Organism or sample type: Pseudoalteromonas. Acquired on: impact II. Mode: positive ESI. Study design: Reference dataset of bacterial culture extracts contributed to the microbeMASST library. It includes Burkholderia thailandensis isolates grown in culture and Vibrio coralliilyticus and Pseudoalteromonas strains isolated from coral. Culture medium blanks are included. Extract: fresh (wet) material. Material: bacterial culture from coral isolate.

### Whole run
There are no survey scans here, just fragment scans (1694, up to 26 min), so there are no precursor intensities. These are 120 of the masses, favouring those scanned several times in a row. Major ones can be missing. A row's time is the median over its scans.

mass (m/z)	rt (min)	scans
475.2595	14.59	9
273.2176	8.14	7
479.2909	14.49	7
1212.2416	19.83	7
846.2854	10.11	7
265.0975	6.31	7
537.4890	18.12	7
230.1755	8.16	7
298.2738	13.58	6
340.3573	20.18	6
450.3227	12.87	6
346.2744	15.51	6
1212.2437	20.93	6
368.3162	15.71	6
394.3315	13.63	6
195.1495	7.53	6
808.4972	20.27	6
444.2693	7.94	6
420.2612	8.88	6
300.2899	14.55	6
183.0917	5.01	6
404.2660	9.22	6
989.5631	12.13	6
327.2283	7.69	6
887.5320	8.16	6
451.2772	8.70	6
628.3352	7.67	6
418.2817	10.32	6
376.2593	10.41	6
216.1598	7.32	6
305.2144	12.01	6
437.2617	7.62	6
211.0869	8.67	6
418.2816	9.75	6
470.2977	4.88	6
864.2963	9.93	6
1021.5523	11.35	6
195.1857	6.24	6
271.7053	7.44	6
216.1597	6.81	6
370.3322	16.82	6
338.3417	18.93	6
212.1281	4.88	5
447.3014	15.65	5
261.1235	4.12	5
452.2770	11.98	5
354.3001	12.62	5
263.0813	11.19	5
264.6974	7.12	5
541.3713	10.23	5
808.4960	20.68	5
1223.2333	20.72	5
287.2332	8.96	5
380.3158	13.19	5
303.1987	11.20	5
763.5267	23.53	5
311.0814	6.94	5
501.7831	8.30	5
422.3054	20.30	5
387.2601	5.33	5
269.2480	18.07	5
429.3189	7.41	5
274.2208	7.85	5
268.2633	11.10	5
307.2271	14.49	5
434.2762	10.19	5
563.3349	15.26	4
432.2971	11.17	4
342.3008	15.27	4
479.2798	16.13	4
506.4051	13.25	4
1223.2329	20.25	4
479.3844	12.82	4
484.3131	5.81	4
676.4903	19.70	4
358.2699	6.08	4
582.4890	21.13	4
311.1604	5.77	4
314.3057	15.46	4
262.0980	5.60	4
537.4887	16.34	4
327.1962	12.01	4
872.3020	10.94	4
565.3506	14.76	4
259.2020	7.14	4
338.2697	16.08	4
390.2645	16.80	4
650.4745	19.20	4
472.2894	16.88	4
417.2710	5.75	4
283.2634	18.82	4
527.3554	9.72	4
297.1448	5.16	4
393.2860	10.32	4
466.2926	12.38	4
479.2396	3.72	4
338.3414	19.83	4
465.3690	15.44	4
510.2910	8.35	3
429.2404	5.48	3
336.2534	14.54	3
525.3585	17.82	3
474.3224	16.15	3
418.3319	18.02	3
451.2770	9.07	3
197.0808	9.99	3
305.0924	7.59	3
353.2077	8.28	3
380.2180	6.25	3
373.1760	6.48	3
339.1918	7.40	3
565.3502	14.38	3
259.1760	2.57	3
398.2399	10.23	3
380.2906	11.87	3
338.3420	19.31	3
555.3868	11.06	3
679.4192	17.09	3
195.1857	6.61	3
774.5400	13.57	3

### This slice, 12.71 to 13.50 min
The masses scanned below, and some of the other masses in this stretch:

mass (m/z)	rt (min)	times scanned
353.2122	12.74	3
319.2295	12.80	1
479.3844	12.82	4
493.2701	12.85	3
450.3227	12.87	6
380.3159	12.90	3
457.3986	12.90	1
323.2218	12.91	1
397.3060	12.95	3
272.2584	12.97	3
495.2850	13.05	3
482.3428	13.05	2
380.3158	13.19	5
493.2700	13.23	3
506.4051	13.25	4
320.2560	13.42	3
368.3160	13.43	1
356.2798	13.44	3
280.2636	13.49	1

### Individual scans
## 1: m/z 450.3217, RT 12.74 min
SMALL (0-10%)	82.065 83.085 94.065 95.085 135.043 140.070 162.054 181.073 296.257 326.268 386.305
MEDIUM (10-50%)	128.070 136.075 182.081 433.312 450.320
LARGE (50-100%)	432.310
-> Ion formula C26H44NO5+; adduct and structure open.
Annotated peaks: 82.065 C5H8N+; 83.085 C6H11+; 94.065 C6H8N+; 95.085 C7H11+; 128.070 C6H10NO2+; 135.043 C8H7O2+; 136.075 C8H10NO+; 140.070 C7H10NO2+; 162.054 C9H8NO2+; 182.081 C9H12NO3+; 296.257 C18H34NO2+ (loss of C8H10O3); 326.268 C19H36NO3+ (loss of C7H8O2); 386.305 C25H40NO2+ (loss of CH2O2 + H2O); 432.310 C26H42NO4+ (loss of H2O); 450.320 C26H44NO5+ (precursor)

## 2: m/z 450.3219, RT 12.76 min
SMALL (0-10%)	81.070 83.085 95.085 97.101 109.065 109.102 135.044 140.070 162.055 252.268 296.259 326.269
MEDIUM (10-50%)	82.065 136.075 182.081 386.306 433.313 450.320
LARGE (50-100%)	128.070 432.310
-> Ion formula C26H44NO5+; adduct and structure open.
Annotated peaks: 81.070 C6H9+; 82.065 C5H8N+; 83.085 C6H11+; 95.085 C7H11+; 97.101 C7H13+; 109.065 C7H9O+; 109.102 C8H13+; 128.070 C6H10NO2+; 135.044 C8H7O2+; 136.075 C8H10NO+; 140.070 C7H10NO2+; 162.055 C9H8NO2+; 182.081 C9H12NO3+; 252.268 C17H34N+ (loss of C9H10O5); 296.259 C18H34NO2+ (loss of C8H10O3); 326.269 C19H36NO3+ (loss of C7H8O2); 386.306 C25H40NO2+ (loss of CH2O2 + H2O); 432.310 C26H42NO4+ (loss of H2O); 450.320 C26H44NO5+ (precursor)

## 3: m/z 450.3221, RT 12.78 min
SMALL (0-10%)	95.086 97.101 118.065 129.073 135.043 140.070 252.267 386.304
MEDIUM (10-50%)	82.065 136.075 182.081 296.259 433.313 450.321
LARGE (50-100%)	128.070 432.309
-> Ion formula C26H44NO5+; adduct and structure open.
Annotated peaks: 82.065 C5H8N+; 95.086 C7H11+; 97.101 C7H13+; 118.065 C8H8N+; 128.070 C6H10NO2+; 135.043 C8H7O2+; 136.075 C8H10NO+; 140.070 C7H10NO2+; 182.081 C9H12NO3+; 252.267 C17H34N+ (loss of C9H10O5); 296.259 C18H34NO2+ (loss of C8H10O3); 386.304 C25H40NO2+ (loss of CH2O2 + H2O); 432.309 C26H42NO4+ (loss of H2O); 450.321 C26H44NO5+ (precursor)

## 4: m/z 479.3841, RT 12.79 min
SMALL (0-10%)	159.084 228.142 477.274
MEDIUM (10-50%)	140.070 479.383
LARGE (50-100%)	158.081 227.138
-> Best ion formula, uncertain: C28H51N2O4+. This scan alone may not settle the call.
Annotated peaks: 140.070 C7H10NO2+; 158.081 C7H12NO3+; 227.138 C11H19N2O3+; 479.383 C28H51N2O4+ (precursor)

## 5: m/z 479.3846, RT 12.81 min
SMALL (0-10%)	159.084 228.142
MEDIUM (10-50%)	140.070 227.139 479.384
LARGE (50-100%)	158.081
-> Best ion formula, uncertain: C28H51N2O4+. This scan alone may not settle the call.
Annotated peaks: 140.070 C7H10NO2+; 158.081 C7H12NO3+; 227.139 C11H19N2O3+; 479.384 C28H51N2O4+ (precursor)

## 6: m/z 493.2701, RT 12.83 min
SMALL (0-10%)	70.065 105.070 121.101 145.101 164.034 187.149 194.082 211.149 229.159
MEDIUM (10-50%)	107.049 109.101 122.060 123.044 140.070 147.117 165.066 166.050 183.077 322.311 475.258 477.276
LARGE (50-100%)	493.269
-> Ion C29H37N2O5+, likely [M+H]+ of C29H36N2O5; structure open.
Annotated peaks: 70.065 C4H8N+; 105.070 C8H9+; 107.049 C7H7O+; 109.101 C8H13+; 121.101 C9H13+; 122.060 C7H8NO+; 123.044 C7H7O2+; 140.070 C7H10NO2+; 145.101 C11H13+; 147.117 C11H15+; 164.034 C8H6NO3+; 165.066 C8H9N2O2+; 166.050 C8H8NO3+; 183.077 C8H11N2O3+; 187.149 C14H19+; 194.082 C10H12NO3+; 211.149 C16H19+; 229.159 C16H21O+; 475.258 C29H35N2O4+ (loss of H2O); 493.269 C29H37N2O5+ (precursor)

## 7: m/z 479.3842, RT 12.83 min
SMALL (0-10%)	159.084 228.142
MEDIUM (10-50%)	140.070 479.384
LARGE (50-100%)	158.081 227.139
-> Best ion formula, uncertain: C28H51N2O4+. This scan alone may not settle the call.
Annotated peaks: 140.070 C7H10NO2+; 158.081 C7H12NO3+; 227.139 C11H19N2O3+; 479.384 C28H51N2O4+ (precursor)

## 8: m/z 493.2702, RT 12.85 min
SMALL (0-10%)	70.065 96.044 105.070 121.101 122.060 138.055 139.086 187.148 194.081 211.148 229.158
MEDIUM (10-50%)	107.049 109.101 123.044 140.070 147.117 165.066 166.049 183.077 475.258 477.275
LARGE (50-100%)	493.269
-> Ion C29H37N2O5+, likely [M+H]+ of C29H36N2O5; structure open.
Annotated peaks: 70.065 C4H8N+; 96.044 C5H6NO+; 105.070 C8H9+; 107.049 C7H7O+; 109.101 C8H13+; 121.101 C9H13+; 122.060 C7H8NO+; 123.044 C7H7O2+; 138.055 C7H8NO2+; 139.086 C7H11N2O+; 140.070 C7H10NO2+; 147.117 C11H15+; 165.066 C8H9N2O2+; 166.049 C8H8NO3+; 183.077 C8H11N2O3+; 187.148 C14H19+; 194.081 C10H12NO3+; 211.148 C16H19+; 229.158 C16H21O+; 475.258 C29H35N2O4+ (loss of H2O); 493.269 C29H37N2O5+ (precursor)

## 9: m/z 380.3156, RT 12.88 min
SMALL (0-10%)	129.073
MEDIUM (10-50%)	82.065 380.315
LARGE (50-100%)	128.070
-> Ion C23H42NO3+, likely [M+H]+ of C23H41NO3; structure open.
Annotated peaks: 82.065 C5H8N+; 128.070 C6H10NO2+; 380.315 C23H42NO3+ (precursor)

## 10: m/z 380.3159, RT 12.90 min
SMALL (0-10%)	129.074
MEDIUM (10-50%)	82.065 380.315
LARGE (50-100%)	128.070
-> Ion C23H42NO3+, likely [M+H]+ of C23H41NO3; structure open.
Annotated peaks: 82.065 C5H8N+; 128.070 C6H10NO2+; 380.315 C23H42NO3+ (precursor)

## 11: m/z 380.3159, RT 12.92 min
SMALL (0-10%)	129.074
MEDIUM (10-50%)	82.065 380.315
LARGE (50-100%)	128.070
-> Ion C23H42NO3+, likely [M+H]+ of C23H41NO3; structure open.
Annotated peaks: 82.065 C5H8N+; 128.070 C6H10NO2+; 380.315 C23H42NO3+ (precursor)

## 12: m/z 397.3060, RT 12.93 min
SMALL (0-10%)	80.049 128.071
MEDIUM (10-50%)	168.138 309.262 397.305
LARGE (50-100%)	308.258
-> Best ion formula, uncertain: C22H41N2O4+. Likely class: Carboxylic acids and derivatives.
Annotated peaks: 80.049 C5H6N+; 128.071 C6H10NO2+; 168.138 C10H18NO+; 308.258 C19H34NO2+ (loss of C3H7NO2); 397.305 C22H41N2O4+ (precursor)

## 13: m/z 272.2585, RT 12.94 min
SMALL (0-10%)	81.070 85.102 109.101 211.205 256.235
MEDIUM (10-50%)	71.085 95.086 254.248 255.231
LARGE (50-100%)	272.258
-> Myristoyl Ethanolamide, C16H33NO2, [M+H]+, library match (level 2). SMILES CCCCCCCCCCCCCC(=O)NCCO Branching and double-bond position are not determined by this spectrum. Compound class: Organic nitrogen compounds / Organonitrogen compounds.
Annotated peaks: 71.085 C5H11+; 81.070 C6H9+; 85.102 C6H13+ (loss of C10H21NO2); 95.086 C7H11+; 109.101 C8H13+; 211.205 C14H27O+ (loss of C2H7NO); 254.248 C16H32NO+ (loss of H2O); 255.231 C16H31O2+ (loss of NH3); 272.258 C16H34NO2+ (precursor)

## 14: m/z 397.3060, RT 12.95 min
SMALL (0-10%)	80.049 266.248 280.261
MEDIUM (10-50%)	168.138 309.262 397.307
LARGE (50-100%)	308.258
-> Best ion formula, uncertain: C22H41N2O4+. Likely class: Carboxylic acids and derivatives.
Annotated peaks: 80.049 C5H6N+; 168.138 C10H18NO+; 266.248 C17H32NO+ (loss of C5H9NO3); 308.258 C19H34NO2+ (loss of C3H7NO2); 397.307 C22H41N2O4+ (precursor)

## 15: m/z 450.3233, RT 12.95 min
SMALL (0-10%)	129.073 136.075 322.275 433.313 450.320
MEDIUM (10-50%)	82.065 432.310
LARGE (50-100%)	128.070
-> Ion C26H44NO5+, likely [M+H]+ of C26H43NO5; structure open. This scan alone may not settle the call.
Annotated peaks: 82.065 C5H8N+; 128.070 C6H10NO2+; 136.075 C8H10NO+; 322.275 C20H36NO2+ (loss of C6H8O3); 432.310 C26H42NO4+ (loss of H2O); 450.320 C26H44NO5+ (precursor)

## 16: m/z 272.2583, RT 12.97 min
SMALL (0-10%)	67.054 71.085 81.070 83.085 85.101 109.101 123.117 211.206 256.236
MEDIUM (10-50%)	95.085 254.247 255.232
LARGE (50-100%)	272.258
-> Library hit: Myristoyl Ethanolamide; C16H33NO2; [M+H]+; C(CC)CCCCCCCCCCC(=O)NCCO. Branching and double-bond position are not determined by this spectrum. (Organic nitrogen compounds / Organonitrogen compounds).
Annotated peaks: 67.054 C5H7+; 71.085 C5H11+; 81.070 C6H9+; 83.085 C6H11+ (loss of C10H23NO2); 85.101 C6H13+ (loss of C10H21NO2); 95.085 C7H11+; 109.101 C8H13+; 123.117 C9H15+; 211.206 C14H27O+ (loss of C2H7NO); 254.247 C16H32NO+ (loss of H2O); 255.232 C16H31O2+ (loss of NH3); 272.258 C16H34NO2+ (precursor)

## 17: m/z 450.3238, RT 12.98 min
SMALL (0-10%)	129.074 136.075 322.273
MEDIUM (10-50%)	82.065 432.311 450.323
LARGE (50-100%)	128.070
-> Formula candidates: C26H44NO5+ 0.78. Under C26H44NO5+: fragments: 432.311 C26H42NO4+, 322.273 C20H36NO2+, 136.075 C8H10NO+, 128.070 C6H10NO2+, 82.065 C5H8N+.

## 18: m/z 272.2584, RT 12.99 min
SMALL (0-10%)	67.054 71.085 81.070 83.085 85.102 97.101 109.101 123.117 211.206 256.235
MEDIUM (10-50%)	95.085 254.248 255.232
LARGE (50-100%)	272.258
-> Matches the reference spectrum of Myristoyl Ethanolamide. Formula C16H33NO2, ion [M+H]+, structure CCCCCCCCCCCCCC(=O)NCCO. Chain, branch and double-bond positions are not determined.
Annotated peaks: 67.054 C5H7+; 71.085 C5H11+; 81.070 C6H9+; 83.085 C6H11+ (loss of C10H23NO2); 85.102 C6H13+ (loss of C10H21NO2); 95.085 C7H11+; 97.101 C7H13+ (loss of C9H21NO2); 109.101 C8H13+; 123.117 C9H15+; 211.206 C14H27O+ (loss of C2H7NO); 254.248 C16H32NO+ (loss of H2O); 255.232 C16H31O2+ (loss of NH3); 272.258 C16H34NO2+ (precursor)

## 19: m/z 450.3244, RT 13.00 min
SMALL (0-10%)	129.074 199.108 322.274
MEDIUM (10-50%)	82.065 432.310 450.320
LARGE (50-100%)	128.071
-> Formula candidates: C23H48NO5S+ 0.54. Top candidate: [M+H]+ of C23H47NO5S. Under C23H48NO5S+: assigned product ions: 322.274 C20H36NO2+, 128.071 C6H10NO2+, 82.065 C5H8N+.

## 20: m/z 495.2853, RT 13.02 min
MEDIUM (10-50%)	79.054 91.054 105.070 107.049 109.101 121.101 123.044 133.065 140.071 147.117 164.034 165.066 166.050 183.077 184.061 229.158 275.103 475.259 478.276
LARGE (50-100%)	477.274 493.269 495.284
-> Ion C29H39N2O5+, likely [M+H]+ of C29H38N2O5; structure open.
Annotated peaks: 79.054 C6H7+; 91.054 C7H7+; 105.070 C8H9+; 107.049 C7H7O+; 109.101 C8H13+; 121.101 C9H13+; 123.044 C7H7O2+; 133.065 C9H9O+; 140.071 C7H10NO2+; 147.117 C11H15+; 164.034 C8H6NO3+; 165.066 C8H9N2O2+; 166.050 C8H8NO3+; 183.077 C8H11N2O3+; 184.061 C8H10NO4+; 229.158 C16H21O+; 275.103 C14H15N2O4+; 477.274 C29H37N2O4+ (loss of H2O); 495.284 C29H39N2O5+ (precursor)

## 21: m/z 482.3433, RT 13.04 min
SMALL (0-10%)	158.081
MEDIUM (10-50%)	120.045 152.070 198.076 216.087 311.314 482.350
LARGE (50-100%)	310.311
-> Formula candidates: C24H53NO4PS+ 0.48. Small ions: 158.081 C7H12NO3+.

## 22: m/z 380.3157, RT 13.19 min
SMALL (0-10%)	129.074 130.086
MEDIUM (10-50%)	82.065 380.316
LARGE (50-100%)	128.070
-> Ion C23H42NO3+, likely [M+H]+ of C23H41NO3; structure open.
Annotated peaks: 82.065 C5H8N+; 128.070 C6H10NO2+; 130.086 C6H12NO2+; 380.316 C23H42NO3+ (precursor)

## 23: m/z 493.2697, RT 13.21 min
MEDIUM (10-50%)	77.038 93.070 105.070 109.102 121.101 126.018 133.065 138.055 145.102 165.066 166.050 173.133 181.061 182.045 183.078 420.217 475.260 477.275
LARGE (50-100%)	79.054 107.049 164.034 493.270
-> Ion C29H37N2O5+, likely [M+H]+ of C29H36N2O5; structure open.
Annotated peaks: 77.038 C6H5+; 79.054 C6H7+; 93.070 C7H9+; 105.070 C8H9+; 107.049 C7H7O+; 109.102 C8H13+; 121.101 C9H13+; 126.018 C5H4NO3+; 133.065 C9H9O+; 138.055 C7H8NO2+; 145.102 C11H13+; 164.034 C8H6NO3+; 165.066 C8H9N2O2+; 166.050 C8H8NO3+; 173.133 C13H17+; 181.061 C8H9N2O3+; 182.045 C8H8NO4+; 420.217 C26H30NO4+ (loss of C3H7NO); 475.260 C29H35N2O4+ (loss of H2O); 493.270 C29H37N2O5+ (precursor)

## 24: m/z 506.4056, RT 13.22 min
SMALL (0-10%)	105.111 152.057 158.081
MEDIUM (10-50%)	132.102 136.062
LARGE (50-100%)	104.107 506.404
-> Formula candidates: C27H56NO7+ 0.49. Small ions: 136.062 C5H6N5+, 132.102 C6H14NO2+, 104.107 C5H14NO+.

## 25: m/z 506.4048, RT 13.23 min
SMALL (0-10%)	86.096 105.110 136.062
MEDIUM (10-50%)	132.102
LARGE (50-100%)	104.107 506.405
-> Formula candidates: C27H56NO7+ 0.81. Small ions: 132.102 C6H14NO2+, 104.107 C5H14NO+.

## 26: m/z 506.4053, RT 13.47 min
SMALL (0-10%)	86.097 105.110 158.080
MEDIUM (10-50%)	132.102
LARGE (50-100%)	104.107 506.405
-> Formula candidates: C27H56NO7+ 0.83. Small ions: 132.102 C6H14NO2+, 104.107 C5H14NO+.

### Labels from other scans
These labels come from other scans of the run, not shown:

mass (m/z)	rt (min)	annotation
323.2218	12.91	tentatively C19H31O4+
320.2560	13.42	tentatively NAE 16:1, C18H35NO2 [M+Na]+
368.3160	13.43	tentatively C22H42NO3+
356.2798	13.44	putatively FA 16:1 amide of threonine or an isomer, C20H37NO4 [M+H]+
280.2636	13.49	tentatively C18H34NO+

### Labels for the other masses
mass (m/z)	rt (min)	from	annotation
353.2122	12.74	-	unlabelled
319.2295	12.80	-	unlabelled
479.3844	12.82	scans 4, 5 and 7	tentatively C28H51N2O4+
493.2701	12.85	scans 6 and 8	probably C29H36N2O5 [M+H]+
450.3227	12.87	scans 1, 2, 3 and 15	probably C26H43NO5 [M+H]+
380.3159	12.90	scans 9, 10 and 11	probably C23H41NO3 [M+H]+
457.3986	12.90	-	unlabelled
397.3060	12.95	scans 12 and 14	tentatively C22H41N2O4+
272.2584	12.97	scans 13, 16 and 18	putatively Myristoyl Ethanolamide or an isomer, C16H33NO2 [M+H]+
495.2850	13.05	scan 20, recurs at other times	probably C29H38N2O5 [M+H]+ (perhaps background, or a peak's tail)
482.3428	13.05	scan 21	unlabelled
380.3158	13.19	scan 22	probably C23H41NO3 [M+H]+
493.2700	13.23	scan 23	probably C29H36N2O5 [M+H]+
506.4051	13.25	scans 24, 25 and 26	unlabelled